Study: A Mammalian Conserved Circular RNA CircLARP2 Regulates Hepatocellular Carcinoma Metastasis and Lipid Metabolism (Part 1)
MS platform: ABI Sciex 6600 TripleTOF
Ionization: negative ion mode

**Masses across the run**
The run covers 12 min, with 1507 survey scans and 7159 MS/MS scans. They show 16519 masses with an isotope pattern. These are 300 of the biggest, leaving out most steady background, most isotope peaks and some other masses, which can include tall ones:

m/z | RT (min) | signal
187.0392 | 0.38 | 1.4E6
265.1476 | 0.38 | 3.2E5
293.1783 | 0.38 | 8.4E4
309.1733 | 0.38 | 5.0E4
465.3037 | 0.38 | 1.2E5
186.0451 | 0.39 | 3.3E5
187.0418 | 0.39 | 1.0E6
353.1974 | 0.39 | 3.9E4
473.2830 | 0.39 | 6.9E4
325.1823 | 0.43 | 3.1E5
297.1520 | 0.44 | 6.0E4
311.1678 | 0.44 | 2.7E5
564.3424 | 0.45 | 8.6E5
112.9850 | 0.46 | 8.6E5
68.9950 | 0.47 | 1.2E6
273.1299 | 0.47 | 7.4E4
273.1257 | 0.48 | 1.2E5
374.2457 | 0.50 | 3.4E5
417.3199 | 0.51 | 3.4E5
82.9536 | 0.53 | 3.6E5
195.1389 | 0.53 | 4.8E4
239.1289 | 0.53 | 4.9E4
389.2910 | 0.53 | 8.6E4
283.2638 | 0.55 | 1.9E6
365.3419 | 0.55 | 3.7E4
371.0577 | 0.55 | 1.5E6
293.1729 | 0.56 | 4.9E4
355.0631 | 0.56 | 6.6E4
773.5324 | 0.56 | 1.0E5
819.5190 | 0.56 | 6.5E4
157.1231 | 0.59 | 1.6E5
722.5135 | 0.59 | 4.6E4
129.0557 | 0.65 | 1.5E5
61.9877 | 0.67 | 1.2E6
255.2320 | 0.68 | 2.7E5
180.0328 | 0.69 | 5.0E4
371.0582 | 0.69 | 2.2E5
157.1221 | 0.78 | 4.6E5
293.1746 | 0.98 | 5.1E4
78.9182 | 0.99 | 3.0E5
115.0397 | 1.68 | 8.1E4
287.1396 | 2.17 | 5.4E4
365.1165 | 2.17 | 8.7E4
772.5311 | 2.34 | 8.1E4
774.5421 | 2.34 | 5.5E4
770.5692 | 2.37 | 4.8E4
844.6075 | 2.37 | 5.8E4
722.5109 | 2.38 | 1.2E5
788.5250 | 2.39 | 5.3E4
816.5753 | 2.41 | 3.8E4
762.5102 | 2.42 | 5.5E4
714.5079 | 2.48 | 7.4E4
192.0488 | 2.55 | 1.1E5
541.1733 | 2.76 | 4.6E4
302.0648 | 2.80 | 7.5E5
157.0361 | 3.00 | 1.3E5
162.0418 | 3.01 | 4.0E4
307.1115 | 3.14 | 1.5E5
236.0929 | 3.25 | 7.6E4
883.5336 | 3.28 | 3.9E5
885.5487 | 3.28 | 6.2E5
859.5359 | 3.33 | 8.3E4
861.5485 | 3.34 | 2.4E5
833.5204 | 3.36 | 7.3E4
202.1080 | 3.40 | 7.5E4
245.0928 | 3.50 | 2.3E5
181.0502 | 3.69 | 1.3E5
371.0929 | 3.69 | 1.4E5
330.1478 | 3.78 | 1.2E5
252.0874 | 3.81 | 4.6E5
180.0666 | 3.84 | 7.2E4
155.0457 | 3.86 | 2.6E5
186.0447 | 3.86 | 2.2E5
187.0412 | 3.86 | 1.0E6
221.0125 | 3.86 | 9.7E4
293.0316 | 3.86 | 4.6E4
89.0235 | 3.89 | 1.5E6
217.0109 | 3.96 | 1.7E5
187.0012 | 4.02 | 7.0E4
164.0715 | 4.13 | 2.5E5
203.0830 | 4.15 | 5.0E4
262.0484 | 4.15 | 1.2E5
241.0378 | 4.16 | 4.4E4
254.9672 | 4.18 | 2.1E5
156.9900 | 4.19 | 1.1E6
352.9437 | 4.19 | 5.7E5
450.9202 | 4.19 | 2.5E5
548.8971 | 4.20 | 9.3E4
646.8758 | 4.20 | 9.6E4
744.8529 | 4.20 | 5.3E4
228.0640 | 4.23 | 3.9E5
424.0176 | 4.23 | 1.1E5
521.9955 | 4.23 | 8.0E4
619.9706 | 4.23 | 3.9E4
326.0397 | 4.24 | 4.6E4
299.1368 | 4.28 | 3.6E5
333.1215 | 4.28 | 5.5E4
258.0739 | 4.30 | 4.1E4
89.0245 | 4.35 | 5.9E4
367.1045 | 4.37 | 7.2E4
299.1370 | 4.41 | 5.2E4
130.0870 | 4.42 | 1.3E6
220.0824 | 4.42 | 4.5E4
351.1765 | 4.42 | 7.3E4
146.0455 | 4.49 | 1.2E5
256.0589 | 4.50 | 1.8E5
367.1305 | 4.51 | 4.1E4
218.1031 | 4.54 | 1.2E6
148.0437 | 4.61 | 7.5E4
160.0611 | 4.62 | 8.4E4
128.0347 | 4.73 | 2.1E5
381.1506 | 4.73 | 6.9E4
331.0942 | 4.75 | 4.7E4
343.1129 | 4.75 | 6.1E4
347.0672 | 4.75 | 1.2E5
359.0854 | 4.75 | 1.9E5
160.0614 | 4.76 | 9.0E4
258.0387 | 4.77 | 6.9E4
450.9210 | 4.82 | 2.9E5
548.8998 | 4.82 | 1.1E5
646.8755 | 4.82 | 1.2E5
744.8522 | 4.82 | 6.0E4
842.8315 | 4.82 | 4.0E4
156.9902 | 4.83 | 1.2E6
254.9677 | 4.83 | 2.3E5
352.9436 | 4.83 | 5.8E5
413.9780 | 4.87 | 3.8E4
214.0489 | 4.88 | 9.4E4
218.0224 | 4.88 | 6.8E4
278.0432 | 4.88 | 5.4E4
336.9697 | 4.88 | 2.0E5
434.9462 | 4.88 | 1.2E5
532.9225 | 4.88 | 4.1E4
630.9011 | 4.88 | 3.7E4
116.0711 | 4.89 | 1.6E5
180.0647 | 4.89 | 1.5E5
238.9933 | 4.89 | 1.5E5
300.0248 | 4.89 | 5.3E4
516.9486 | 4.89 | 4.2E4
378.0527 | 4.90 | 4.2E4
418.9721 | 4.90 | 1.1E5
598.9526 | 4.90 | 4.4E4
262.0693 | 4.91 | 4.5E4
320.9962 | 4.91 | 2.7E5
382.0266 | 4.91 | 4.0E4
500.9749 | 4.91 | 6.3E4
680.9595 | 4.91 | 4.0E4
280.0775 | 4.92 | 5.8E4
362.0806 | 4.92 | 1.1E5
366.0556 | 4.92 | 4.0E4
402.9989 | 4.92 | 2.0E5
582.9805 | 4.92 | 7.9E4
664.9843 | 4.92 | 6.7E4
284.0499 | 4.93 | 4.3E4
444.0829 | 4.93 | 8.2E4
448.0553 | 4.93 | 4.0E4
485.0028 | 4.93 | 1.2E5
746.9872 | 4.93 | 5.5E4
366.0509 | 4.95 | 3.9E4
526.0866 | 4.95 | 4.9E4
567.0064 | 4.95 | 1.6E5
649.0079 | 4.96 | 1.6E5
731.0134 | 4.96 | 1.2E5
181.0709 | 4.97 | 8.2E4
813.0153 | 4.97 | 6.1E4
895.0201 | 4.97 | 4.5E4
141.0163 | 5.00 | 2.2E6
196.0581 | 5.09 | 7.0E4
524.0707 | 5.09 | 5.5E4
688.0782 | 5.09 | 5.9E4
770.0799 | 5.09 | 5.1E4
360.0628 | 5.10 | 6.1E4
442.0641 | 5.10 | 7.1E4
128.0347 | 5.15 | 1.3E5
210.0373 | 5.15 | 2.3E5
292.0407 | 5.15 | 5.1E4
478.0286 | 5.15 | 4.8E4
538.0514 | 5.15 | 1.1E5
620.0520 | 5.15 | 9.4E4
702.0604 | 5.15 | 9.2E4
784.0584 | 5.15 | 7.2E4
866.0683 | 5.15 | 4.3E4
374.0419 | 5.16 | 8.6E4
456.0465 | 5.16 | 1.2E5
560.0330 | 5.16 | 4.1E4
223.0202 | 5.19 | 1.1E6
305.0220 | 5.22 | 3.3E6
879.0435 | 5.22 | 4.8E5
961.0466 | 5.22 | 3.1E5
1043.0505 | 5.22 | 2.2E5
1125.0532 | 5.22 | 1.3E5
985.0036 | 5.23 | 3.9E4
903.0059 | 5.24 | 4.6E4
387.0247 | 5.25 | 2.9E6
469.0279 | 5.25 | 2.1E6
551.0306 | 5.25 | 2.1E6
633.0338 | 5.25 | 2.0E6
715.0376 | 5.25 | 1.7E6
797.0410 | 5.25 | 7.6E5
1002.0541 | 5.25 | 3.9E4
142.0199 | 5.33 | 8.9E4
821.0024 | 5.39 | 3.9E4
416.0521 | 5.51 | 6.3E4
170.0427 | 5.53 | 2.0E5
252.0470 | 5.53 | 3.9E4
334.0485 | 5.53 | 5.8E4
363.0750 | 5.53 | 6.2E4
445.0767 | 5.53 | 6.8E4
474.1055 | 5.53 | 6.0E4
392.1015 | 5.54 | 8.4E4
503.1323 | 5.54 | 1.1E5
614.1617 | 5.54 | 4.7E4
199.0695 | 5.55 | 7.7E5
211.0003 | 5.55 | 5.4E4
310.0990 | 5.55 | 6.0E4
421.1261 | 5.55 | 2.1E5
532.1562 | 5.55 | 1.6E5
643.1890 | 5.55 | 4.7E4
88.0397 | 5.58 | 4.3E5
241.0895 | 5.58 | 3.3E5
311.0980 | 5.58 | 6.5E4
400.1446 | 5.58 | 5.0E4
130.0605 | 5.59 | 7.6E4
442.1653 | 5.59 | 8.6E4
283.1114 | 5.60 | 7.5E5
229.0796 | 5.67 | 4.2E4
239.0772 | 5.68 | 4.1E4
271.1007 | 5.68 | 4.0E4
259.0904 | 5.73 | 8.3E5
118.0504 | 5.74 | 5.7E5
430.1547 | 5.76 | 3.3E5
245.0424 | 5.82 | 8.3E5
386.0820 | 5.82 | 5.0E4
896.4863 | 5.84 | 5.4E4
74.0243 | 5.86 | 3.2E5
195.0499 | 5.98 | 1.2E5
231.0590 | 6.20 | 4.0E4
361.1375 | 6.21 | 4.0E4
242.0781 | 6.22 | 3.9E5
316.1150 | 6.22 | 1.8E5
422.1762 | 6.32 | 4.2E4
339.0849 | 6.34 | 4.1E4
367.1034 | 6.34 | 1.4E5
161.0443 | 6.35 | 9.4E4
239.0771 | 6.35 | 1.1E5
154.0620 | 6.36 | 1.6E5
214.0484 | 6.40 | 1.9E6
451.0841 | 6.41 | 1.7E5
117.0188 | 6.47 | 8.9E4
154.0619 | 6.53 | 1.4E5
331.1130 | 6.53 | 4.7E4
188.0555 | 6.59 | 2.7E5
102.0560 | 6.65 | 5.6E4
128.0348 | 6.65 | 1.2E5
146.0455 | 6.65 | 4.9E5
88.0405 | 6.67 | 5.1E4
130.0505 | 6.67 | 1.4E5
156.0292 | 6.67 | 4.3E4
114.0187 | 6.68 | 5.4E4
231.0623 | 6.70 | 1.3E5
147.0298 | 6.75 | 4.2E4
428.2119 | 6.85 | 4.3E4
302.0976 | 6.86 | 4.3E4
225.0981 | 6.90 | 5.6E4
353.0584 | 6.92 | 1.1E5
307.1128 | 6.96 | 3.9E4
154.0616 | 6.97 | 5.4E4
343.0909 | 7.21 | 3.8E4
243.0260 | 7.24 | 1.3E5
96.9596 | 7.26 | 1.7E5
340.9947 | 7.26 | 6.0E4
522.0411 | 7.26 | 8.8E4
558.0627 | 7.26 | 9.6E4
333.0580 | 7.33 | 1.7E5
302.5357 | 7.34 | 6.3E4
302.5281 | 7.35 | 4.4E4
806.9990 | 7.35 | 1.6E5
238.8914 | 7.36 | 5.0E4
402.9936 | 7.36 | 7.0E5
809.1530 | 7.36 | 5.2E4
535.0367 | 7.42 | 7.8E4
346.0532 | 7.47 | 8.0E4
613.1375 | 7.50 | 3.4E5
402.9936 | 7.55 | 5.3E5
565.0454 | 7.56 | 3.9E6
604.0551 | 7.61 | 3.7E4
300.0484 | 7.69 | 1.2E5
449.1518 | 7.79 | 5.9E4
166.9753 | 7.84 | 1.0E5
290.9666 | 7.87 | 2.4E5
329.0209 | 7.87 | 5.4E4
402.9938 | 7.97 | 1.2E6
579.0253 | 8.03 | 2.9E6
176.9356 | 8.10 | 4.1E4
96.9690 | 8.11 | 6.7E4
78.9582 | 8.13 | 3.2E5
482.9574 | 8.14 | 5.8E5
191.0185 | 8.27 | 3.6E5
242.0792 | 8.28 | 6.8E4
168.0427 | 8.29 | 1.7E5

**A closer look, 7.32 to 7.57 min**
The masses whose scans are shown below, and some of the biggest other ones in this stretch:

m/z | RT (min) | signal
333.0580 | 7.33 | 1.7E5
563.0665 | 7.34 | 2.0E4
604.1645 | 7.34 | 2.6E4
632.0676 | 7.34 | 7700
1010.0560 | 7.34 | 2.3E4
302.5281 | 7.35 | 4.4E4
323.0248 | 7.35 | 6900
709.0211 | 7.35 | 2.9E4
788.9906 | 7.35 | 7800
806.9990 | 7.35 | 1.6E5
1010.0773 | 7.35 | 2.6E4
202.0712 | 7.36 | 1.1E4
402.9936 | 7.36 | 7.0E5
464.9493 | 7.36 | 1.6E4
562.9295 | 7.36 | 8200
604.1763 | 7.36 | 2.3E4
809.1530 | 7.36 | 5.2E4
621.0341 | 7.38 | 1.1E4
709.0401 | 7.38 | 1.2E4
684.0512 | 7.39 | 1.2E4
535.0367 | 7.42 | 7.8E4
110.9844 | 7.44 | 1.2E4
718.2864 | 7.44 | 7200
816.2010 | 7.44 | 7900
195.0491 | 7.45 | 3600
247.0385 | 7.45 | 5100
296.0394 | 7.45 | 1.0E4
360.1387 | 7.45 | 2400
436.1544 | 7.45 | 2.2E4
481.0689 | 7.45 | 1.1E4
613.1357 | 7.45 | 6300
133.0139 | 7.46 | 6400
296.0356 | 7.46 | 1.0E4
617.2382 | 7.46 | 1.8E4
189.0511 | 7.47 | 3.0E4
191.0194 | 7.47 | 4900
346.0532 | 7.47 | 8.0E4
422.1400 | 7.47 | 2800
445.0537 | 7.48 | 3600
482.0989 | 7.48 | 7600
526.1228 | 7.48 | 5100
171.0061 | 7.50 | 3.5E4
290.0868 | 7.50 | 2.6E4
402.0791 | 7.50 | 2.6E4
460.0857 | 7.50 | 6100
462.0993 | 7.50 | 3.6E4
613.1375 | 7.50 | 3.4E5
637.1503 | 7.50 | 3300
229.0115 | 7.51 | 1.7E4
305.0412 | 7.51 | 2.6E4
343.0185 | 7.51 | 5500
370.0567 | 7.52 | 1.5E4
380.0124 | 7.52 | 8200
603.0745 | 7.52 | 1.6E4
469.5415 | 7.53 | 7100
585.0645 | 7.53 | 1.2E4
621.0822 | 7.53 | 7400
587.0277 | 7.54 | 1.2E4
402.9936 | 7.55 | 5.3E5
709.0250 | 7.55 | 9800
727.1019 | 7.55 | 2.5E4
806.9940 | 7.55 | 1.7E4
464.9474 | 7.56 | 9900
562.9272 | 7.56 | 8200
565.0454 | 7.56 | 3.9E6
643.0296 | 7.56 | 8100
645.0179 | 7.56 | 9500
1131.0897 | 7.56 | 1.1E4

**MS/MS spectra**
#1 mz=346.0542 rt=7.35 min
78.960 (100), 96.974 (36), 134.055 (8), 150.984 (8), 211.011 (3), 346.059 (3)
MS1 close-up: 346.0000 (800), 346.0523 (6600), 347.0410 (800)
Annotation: [M-H]- of C10H14N5O7P; best candidate, uncertain: adenosine 5'-monophosphate, Nc1ncnc2c1ncn2C1OC(COP(=O)(O)O)C(O)C1O.
Assigned peaks:
  78.960: O3P-
Ranked candidates for C10H14N5O7P [M-H]-:
  adenosine 5'-monophosphate, Nc1ncnc2c1ncn2C1OC(COP(=O)(O)O)C(O)C1O (0.52)
  other (0.48)

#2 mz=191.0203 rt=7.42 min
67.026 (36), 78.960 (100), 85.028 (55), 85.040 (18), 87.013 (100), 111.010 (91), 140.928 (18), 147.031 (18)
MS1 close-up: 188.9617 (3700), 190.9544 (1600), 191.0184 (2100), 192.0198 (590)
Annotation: Likely formula C6H8O7 ([M-H]-, ion C6H7O7-). Much of the strong signal is not assigned to this ion.

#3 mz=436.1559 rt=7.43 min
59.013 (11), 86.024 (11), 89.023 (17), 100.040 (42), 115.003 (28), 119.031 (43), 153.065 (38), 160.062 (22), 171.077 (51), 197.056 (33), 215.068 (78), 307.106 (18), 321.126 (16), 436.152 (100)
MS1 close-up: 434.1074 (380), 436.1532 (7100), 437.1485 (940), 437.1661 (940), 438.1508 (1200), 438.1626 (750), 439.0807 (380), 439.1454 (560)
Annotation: Likely formula C16H27N3O11 ([M-H]-, ion C16H26N3O11-). This scan alone may not settle the call.
Assigned peaks:
  436.152: C16H26N3O11- (precursor)
  215.068: C8H11N2O5-
  197.056: C8H9N2O4-
  171.077: C7H11N2O3-
  160.062: C6H10NO4-
  153.065: C7H9N2O2-
  115.003: C4H3O4-
  100.040: C4H6NO2-
  89.023: C3H5O3-
  86.024: C3H4NO2-

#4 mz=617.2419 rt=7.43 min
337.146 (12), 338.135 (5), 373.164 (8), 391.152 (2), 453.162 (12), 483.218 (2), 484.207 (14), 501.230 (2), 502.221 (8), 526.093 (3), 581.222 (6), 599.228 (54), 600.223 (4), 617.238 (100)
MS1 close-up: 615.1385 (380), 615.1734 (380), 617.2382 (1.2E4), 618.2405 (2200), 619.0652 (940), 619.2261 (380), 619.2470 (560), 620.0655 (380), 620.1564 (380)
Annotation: Mass differences fit H2O to 599.228, 2 H2O to 581.222. No formula scored well. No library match.

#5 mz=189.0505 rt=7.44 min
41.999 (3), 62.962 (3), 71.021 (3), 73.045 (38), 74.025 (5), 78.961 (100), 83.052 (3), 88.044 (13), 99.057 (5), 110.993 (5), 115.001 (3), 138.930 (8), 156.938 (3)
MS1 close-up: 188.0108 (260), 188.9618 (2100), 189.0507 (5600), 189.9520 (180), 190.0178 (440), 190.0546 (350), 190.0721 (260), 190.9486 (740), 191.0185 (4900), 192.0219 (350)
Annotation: The ion is C6H9N2O5-. Much of the strong signal is not assigned to this ion.

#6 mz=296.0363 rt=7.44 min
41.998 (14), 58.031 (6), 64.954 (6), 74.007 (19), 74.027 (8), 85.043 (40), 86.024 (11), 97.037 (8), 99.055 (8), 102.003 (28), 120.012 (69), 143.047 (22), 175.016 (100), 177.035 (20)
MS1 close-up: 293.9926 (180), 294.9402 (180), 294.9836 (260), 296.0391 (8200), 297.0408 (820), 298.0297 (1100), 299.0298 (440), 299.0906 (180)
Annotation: The ion is C8H14N3O5S2-.
Assigned peaks:
  175.016: C5H7N2O3S-
  120.012: C3H6NO2S-
  102.003: C3H4NOS-
  99.055: C4H7N2O-
  86.024: C3H4NO2-
  74.007: C2H4NS-
  64.954: HS2-
  41.998: CNO-

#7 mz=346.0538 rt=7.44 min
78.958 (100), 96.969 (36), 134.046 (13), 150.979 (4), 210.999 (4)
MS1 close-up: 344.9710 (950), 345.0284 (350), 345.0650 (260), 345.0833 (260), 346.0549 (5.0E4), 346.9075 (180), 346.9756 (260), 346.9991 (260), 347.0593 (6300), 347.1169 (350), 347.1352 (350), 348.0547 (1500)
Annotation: adenosine 5'-monophosphate, C10H14N5O7P, [M-H]-, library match (level 2). SMILES Nc1ncnc2c1ncn2C1OC(COP(=O)(O)O)C(O)C1O Could also be 2'-Deoxyguanosine 5'-monophosphate (Nc1nc(=O)c2ncn(C3CC(O)C(COP(=O)(O)O)O3)c2[nH]1).
Assigned peaks:
  150.979: C3H4O5P-
  96.969: H2O4P-
  78.958: O3P-

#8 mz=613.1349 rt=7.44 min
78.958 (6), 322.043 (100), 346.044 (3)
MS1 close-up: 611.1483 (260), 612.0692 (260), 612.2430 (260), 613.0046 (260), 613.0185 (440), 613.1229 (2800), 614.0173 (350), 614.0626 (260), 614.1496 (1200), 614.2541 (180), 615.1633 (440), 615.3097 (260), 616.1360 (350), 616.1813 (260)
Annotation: [M-H]- of C20H31N4O16P, probably CMP-N-acetyl-beta-neuraminate, CC(=O)NC1C(O)CC(OP(=O)(O)OCC2OC(n3ccc(N)nc3=O)C(O)C2O)(C(=O)O)OC1C(O)C(O)CO. Likely class: Pyrimidine nucleotides.
Assigned peaks:
  78.958: O3P- metaphosphate
Ranked candidates for C20H31N4O16P [M-H]-:
  CMP-N-acetyl-beta-neuraminate, CC(=O)NC1C(O)CC(OP(=O)(O)OCC2OC(n3ccc(N)nc3=O)C(O)C2O)(C(=O)O)OC1C(O)C(O)CO (0.72)
  other (0.28)

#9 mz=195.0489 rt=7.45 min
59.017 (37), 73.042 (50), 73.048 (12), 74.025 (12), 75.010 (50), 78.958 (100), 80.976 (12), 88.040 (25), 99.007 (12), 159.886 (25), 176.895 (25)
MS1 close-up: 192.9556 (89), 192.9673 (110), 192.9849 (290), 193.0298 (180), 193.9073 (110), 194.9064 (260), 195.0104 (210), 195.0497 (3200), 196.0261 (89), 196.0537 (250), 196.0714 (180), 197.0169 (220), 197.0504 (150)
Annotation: Small ions: 88.040 C3H6NO2-, 74.025 C2H4NO2-. No formula scored well. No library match.

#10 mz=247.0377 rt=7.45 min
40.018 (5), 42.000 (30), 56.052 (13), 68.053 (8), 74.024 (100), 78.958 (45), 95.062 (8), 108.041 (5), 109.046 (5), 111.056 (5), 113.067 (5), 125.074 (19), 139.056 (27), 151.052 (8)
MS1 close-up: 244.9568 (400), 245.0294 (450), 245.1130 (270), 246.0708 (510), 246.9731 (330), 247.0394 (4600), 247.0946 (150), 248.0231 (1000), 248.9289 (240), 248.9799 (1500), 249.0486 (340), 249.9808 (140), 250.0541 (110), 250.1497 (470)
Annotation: The ion is C8H11N2O5S-.
Assigned peaks:
  151.052: C7H7N2O2- (CH4O3S lost)
  111.056: C5H7N2O-
  95.062: C5H7N2-
  74.024: C2H4NO2-
  42.000: CNO-
  40.018: C2H2N-

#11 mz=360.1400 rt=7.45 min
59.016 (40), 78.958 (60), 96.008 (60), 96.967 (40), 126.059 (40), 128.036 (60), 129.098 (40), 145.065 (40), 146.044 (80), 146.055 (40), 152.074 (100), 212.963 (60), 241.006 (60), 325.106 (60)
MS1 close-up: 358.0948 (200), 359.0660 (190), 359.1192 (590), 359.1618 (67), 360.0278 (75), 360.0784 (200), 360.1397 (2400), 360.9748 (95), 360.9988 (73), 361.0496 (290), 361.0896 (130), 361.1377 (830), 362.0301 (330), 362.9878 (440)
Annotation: No formula scored well. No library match.

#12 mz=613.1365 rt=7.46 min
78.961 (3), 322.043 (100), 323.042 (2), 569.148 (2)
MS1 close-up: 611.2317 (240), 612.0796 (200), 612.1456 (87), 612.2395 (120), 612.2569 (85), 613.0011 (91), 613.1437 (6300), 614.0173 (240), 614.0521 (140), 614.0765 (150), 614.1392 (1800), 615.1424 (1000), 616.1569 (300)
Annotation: [M-H]- of C20H31N4O16P, probably CMP-N-acetyl-beta-neuraminate, CC(=O)NC1C(O)CC(OP(=O)(O)OCC2OC(n3ccc(N)nc3=O)C(O)C2O)(C(=O)O)OC1C(O)C(O)CO. Likely class: Pyrimidine nucleotides.
Ranked candidates for C20H31N4O16P [M-H]-:
  CMP-N-acetyl-beta-neuraminate, CC(=O)NC1C(O)CC(OP(=O)(O)OCC2OC(n3ccc(N)nc3=O)C(O)C2O)(C(=O)O)OC1C(O)C(O)CO (0.75)
  other (0.25)

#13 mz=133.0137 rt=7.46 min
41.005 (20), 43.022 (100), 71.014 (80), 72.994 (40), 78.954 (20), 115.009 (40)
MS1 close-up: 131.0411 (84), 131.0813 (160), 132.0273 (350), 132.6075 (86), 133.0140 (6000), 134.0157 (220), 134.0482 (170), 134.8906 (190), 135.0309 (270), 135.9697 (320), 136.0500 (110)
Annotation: The ion is C4H5O5-. Much of the strong signal is not assigned to this ion.

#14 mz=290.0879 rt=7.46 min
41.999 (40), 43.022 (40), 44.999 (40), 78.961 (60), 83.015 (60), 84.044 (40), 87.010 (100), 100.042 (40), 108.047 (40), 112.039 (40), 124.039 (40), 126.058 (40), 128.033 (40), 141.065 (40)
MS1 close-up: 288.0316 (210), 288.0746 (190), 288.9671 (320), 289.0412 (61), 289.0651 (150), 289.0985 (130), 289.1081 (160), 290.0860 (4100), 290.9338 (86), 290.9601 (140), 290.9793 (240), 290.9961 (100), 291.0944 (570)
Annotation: Best ion formula, uncertain: C11H16NO8-.

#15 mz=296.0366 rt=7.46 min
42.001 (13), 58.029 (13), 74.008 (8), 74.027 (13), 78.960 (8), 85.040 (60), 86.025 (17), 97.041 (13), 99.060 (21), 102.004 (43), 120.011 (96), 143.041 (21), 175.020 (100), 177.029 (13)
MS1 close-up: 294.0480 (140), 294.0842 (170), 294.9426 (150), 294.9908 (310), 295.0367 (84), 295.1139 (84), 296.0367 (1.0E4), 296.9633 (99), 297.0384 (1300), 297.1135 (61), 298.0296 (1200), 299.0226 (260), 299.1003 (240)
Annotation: The ion is C8H14N3O5S2-.
Assigned peaks:
  177.029: C8H5N2O3-
  120.011: C3H6NO2S-
  97.041: C4H5N2O-
  86.025: C3H4NO2-
  85.040: C3H5N2O-
  58.029: C2H4NO-

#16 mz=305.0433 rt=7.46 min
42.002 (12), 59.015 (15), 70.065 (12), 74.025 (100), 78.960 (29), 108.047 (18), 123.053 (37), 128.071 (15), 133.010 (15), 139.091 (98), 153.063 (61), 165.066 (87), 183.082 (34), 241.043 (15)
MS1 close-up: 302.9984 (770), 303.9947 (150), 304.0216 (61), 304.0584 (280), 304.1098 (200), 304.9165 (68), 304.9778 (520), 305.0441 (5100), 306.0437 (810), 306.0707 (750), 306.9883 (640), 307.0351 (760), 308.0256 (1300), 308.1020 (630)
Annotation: Best ion formula, uncertain: C10H13N2O7S-.
Assigned peaks:
  165.066: C8H9N2O2-
  133.010: C8H5S-
  128.071: C6H10NO2-
  74.025: C2H4NO2-
  70.065: C4H8N-
  59.015: C2H3O2-

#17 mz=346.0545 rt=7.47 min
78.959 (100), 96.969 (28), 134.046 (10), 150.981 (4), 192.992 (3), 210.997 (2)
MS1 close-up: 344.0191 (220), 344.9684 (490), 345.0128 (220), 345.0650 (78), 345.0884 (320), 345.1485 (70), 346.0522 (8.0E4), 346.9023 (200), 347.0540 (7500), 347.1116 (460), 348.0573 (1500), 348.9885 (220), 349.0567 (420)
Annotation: [M-H]-, C10H14N5O7P, C1(COP(=O)(O)O)OC(n2cnc3c(N)ncnc32)C(O)C1O, adenosine 5'-monophosphate [level 2] The isomer 3'-AMP (Nc1ncnc2c1ncn2C1OC(CO)C(OP(=O)(O)O)C1O) fits about as well.
Assigned peaks:
  96.969: H2O4P-
  78.959: O3P-

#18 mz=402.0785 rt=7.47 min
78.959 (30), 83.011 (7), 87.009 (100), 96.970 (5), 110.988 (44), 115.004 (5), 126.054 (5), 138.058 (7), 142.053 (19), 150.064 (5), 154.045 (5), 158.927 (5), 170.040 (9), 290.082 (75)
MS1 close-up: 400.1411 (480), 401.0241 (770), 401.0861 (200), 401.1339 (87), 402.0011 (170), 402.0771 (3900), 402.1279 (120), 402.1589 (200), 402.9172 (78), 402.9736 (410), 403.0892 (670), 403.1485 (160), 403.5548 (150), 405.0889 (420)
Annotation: Best ion formula, uncertain: C12H21NO12P-. Likely class: Organooxygen compounds.
Assigned peaks:
  126.054: C6H8NO2-
  115.004: C4H3O4-
  96.970: H2O4P-
  87.009: C3H3O3-
  78.959: O3P-

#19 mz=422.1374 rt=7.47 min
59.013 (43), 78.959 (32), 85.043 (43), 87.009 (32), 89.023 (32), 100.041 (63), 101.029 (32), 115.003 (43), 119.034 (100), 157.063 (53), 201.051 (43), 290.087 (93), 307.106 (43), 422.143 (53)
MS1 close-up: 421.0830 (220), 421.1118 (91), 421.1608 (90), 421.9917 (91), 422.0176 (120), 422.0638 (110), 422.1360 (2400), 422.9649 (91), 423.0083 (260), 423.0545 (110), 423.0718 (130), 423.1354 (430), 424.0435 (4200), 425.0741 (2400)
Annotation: Small ions: 115.003 C4H3O4-, 100.041 C4H6NO2-, 89.023 C3H5O3-, 87.009 C3H3O3-, 59.013 C2H3O2-. Often a marker: 89.023 (lactate); isomers are possible. No formula scored well. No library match.

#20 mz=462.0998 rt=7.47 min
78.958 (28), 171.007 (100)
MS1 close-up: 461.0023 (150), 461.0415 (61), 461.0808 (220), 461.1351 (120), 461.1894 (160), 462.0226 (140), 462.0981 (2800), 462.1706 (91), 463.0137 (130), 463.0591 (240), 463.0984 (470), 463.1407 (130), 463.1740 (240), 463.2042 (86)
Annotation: Likely formula C14H26NO14P ([M-H]-, ion C14H25NO14P-).
Assigned peaks:
  78.958: O3P-
Ranked candidates for C14H26NO14P [M-H]-:
  CC(=O)NC1C(O)CC(OP(=O)(O)OCC(O)CO)(C(=O)O)OC1C(O)C(O)CO (in silico) (0.17)
  other (0.83)

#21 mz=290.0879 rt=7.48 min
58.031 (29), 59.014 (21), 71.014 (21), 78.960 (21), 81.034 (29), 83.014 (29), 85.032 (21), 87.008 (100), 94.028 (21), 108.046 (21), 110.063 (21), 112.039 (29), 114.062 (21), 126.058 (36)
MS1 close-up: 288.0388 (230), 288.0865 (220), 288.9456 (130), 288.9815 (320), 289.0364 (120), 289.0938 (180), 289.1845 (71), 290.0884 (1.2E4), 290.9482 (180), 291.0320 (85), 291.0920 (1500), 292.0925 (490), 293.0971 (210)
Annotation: Likely formula C11H17NO8 ([M-H]-, ion C11H16NO8-).
Assigned peaks:
  112.039: C5H6NO2-
  108.046: C6H6NO-
  87.008: C3H3O3-
  83.014: C4H3O2-
  81.034: C5H5O-
  71.014: C3H3O2-
  59.014: C2H3O2-
Ranked candidates for C11H17NO8 [M-H]-:
  5-N-Acetyl-2-deoxy-2,3-didehydro-neuraminic acid, CC(=O)NC1C(O)C=C(C(=O)O)OC1C(O)C(O)CO (0.27)
  CC(=O)NC1C2CC(O)(OC1C(O)C(O)CO)C(=O)O2 (0.15)
  CC(=O)NC1C(O)CC2(OC2=O)OC1C(O)C(O)CO (0.06)
  C=C(OC1C(O)C(CO)OC(O)C1NC(C)=O)C(=O)O (0.03)
  other (0.49)

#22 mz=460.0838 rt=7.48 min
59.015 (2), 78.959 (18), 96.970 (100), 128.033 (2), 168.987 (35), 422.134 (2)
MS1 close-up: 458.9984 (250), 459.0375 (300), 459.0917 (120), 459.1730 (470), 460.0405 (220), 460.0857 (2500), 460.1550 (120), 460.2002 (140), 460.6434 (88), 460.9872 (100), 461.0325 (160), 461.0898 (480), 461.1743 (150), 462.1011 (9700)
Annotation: Best ion formula, uncertain: C14H23NO14P-.
Assigned peaks:
  96.970: H2O4P-
  78.959: O3P-

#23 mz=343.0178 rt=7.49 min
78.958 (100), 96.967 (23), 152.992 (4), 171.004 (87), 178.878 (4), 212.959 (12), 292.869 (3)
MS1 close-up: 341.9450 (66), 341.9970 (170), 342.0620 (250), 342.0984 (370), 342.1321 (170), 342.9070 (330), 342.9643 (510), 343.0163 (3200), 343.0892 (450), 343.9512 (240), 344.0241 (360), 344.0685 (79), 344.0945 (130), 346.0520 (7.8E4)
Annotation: The ion at 171.004 would be the monomer if this is a proton-bound dimer. Ranked ion formulas (unconfirmed): C8H12N2O11P- 0.31. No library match.

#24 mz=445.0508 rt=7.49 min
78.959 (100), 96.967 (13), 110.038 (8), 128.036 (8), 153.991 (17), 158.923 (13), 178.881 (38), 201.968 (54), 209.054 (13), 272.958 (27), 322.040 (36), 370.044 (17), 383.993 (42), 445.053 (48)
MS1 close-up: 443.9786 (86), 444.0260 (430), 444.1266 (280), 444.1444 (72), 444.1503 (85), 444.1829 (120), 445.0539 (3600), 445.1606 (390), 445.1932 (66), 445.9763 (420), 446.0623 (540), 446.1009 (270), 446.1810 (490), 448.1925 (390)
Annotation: [M-H]- of C11H20N4O11P2, probably Cdp-ethanolamine, NCCOP(=O)(O)OP(=O)(O)OCC1OC(n2ccc(N)nc2=O)C(O)C1O. Likely class: Pyrimidine nucleotides.
Assigned peaks:
  445.053: C11H19N4O11P2- (precursor)
  209.054: C9H9N2O4-
  201.968: C2H6NO6P2-
  153.991: C2H5NO5P-
  128.036: C5H6NO3-
  78.959: O3P- metaphosphate
Ranked candidates for C11H20N4O11P2 [M-H]-:
  Cdp-ethanolamine, NCCOP(=O)(O)OP(=O)(O)OCC1OC(n2ccc(N)nc2=O)C(O)C1O (0.75)
  other (0.25)

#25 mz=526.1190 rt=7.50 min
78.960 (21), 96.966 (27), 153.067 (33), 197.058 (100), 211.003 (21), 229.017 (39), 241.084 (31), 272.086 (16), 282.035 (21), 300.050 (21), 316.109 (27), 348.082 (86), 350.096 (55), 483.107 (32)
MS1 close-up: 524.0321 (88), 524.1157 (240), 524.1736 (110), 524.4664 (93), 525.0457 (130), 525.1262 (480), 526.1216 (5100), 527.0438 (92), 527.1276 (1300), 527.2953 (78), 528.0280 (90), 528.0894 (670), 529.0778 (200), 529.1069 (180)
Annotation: No formula scored well. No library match.

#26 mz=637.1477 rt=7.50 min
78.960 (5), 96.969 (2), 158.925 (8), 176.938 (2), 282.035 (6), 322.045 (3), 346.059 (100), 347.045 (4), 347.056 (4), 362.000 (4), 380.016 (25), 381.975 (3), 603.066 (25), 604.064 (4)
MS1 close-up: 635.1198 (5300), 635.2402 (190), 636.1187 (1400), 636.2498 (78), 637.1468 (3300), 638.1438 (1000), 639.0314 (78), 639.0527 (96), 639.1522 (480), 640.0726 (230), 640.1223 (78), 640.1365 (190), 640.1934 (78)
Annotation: Likely formula C21H31N6O15P ([M-H]-, ion C21H30N6O15P-). Likely class: Purine nucleotides. This scan alone may not settle the call.
Assigned peaks:
  78.960: O3P-
Ranked candidates for C21H31N6O15P [M-H]-:
  CC(=O)NC1C(O)CC(OP(=O)(O)OCC2OC(n3cnc4c(N)ncnc43)C(O)C2O)(C(=O)O)OC1C(O)C(O)CO (in silico) (0.14)
  other (0.86)

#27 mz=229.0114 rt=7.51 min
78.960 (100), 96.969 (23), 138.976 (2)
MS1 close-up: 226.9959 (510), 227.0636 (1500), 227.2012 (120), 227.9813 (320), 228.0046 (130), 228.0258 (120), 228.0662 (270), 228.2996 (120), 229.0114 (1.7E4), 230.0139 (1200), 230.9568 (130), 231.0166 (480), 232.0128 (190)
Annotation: [M-H]- of C5H11O8P; best candidate, uncertain: Ribose-5-phosphate, O=CC(O)C(O)C(O)COP(=O)(O)O.
Assigned peaks:
  96.969: H2O4P-
  78.960: O3P-
Ranked candidates for C5H11O8P [M-H]-:
  Ribose-5-phosphate, O=CC(O)C(O)C(O)COP(=O)(O)O (0.58)
  Ribose 5-phosphate, O=P(O)(O)OCC1OC(O)C(O)C1O (0.08)
  other (0.34)

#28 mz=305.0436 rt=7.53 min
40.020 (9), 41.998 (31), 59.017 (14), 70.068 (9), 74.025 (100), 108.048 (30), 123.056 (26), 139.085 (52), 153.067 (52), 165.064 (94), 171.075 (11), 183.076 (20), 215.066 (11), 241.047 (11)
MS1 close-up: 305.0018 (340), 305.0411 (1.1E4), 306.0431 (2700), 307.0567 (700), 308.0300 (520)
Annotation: Best ion formula, uncertain: C10H13N2O7S-.
Assigned peaks:
  215.066: C8H11N2O5- (C2H2O2S lost)
  183.076: C8H11N2O3-
  153.067: C7H9N2O2-
  123.056: C6H7N2O-
  74.025: C2H4NO2-
  41.998: CNO-
  40.020: C2H2N-

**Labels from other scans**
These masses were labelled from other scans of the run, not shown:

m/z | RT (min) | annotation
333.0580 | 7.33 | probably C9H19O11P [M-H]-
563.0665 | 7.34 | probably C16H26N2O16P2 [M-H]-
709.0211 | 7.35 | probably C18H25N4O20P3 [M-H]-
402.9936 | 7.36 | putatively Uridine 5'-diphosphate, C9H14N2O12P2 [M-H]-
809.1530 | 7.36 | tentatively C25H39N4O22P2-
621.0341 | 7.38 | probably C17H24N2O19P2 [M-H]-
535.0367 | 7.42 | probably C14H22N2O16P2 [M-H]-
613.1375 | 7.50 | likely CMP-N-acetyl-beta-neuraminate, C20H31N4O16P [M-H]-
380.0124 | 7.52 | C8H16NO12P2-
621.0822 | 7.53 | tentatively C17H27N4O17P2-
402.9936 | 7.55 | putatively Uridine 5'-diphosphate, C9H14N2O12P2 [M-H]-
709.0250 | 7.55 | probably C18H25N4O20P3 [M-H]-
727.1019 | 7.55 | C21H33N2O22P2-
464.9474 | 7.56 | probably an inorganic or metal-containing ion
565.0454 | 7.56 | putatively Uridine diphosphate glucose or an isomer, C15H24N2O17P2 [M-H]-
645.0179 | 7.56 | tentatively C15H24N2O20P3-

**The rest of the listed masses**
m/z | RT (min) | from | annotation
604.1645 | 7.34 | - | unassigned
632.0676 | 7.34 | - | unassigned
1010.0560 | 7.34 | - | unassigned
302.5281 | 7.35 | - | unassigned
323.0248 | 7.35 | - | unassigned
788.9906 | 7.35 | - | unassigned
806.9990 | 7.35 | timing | probably [2M-H]- of the molecule that gives 402.9936 (putatively Uridine 5'-diphosphate)
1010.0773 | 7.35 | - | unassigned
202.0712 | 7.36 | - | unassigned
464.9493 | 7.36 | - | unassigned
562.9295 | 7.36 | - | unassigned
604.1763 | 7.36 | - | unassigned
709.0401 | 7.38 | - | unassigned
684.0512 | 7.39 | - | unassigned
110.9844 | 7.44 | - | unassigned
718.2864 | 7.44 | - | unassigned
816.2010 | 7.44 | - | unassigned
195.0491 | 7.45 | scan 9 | unassigned
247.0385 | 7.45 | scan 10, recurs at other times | C8H11N2O5S- (perhaps background, or a peak's tail)
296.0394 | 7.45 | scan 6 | C8H14N3O5S2-
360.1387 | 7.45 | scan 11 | unassigned
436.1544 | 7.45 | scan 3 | probably C16H27N3O11 [M-H]-
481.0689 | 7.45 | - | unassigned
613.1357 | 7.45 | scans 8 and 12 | likely CMP-N-acetyl-beta-neuraminate, C20H31N4O16P [M-H]-
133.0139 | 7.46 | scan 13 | probably C4H5O5- (the spectrum may be mixed)
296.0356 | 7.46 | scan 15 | C8H14N3O5S2-
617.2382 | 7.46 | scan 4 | unassigned
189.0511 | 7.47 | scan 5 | probably C6H9N2O5- (the spectrum may be mixed)
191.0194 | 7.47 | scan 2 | probably C6H8O7 [M-H]- (the spectrum may be mixed)
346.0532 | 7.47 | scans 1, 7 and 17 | putatively adenosine 5'-monophosphate or an isomer, C10H14N5O7P [M-H]-
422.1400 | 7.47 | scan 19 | unassigned
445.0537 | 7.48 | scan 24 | likely Cdp-ethanolamine, C11H20N4O11P2 [M-H]-
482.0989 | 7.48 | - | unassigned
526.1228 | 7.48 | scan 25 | unassigned
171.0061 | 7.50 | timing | probably an in-source fragment of the molecule that gives 462.0993 (C14H26NO14P)
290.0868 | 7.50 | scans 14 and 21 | probably C11H17NO8 [M-H]-
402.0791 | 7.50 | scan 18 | tentatively C12H21NO12P-
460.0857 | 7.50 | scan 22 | tentatively C14H23NO14P-
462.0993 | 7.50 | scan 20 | probably C14H26NO14P [M-H]-
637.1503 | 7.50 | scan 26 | probably C21H31N6O15P [M-H]-
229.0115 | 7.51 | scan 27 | tentatively Ribose-5-phosphate, C5H11O8P [M-H]-
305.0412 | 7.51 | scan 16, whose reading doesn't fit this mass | unassigned
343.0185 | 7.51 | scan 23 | unassigned
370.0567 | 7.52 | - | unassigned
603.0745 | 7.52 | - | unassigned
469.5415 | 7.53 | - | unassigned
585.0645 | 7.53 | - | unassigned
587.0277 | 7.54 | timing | probably [M+Na-2H]- of the molecule that gives 565.0454 (putatively Uridine diphosphate glucose or an isomer)
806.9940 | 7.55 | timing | probably [2M-H]- of the molecule that gives 402.9936 (putatively Uridine 5'-diphosphate)
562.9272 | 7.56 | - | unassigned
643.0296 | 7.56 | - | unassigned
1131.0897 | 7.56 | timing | probably [2M-H]- of the molecule that gives 565.0454 (putatively Uridine diphosphate glucose or an isomer)

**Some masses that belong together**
- At 7.36 min, 2 masses probably come from one molecule, putatively Uridine 5'-diphosphate (C9H14N2O12P2): 402.9936 [M-H]- and 806.9990 [2M-H]-.
- At 7.50 min, 2 masses probably come from one molecule, C14H26NO14P: 462.0993 [M-H]- and 171.0061 fragment.
- At 7.55 min, 2 masses probably come from one molecule, putatively Uridine 5'-diphosphate (C9H14N2O12P2): 402.9936 [M-H]- and 806.9940 [2M-H]-.
- At 7.56 min, 3 masses probably come from one molecule, putatively Uridine diphosphate glucose or an isomer (C15H24N2O17P2): 565.0454 [M-H]-, 587.0277 [M+Na-2H]- and 1131.0897 [2M-H]-.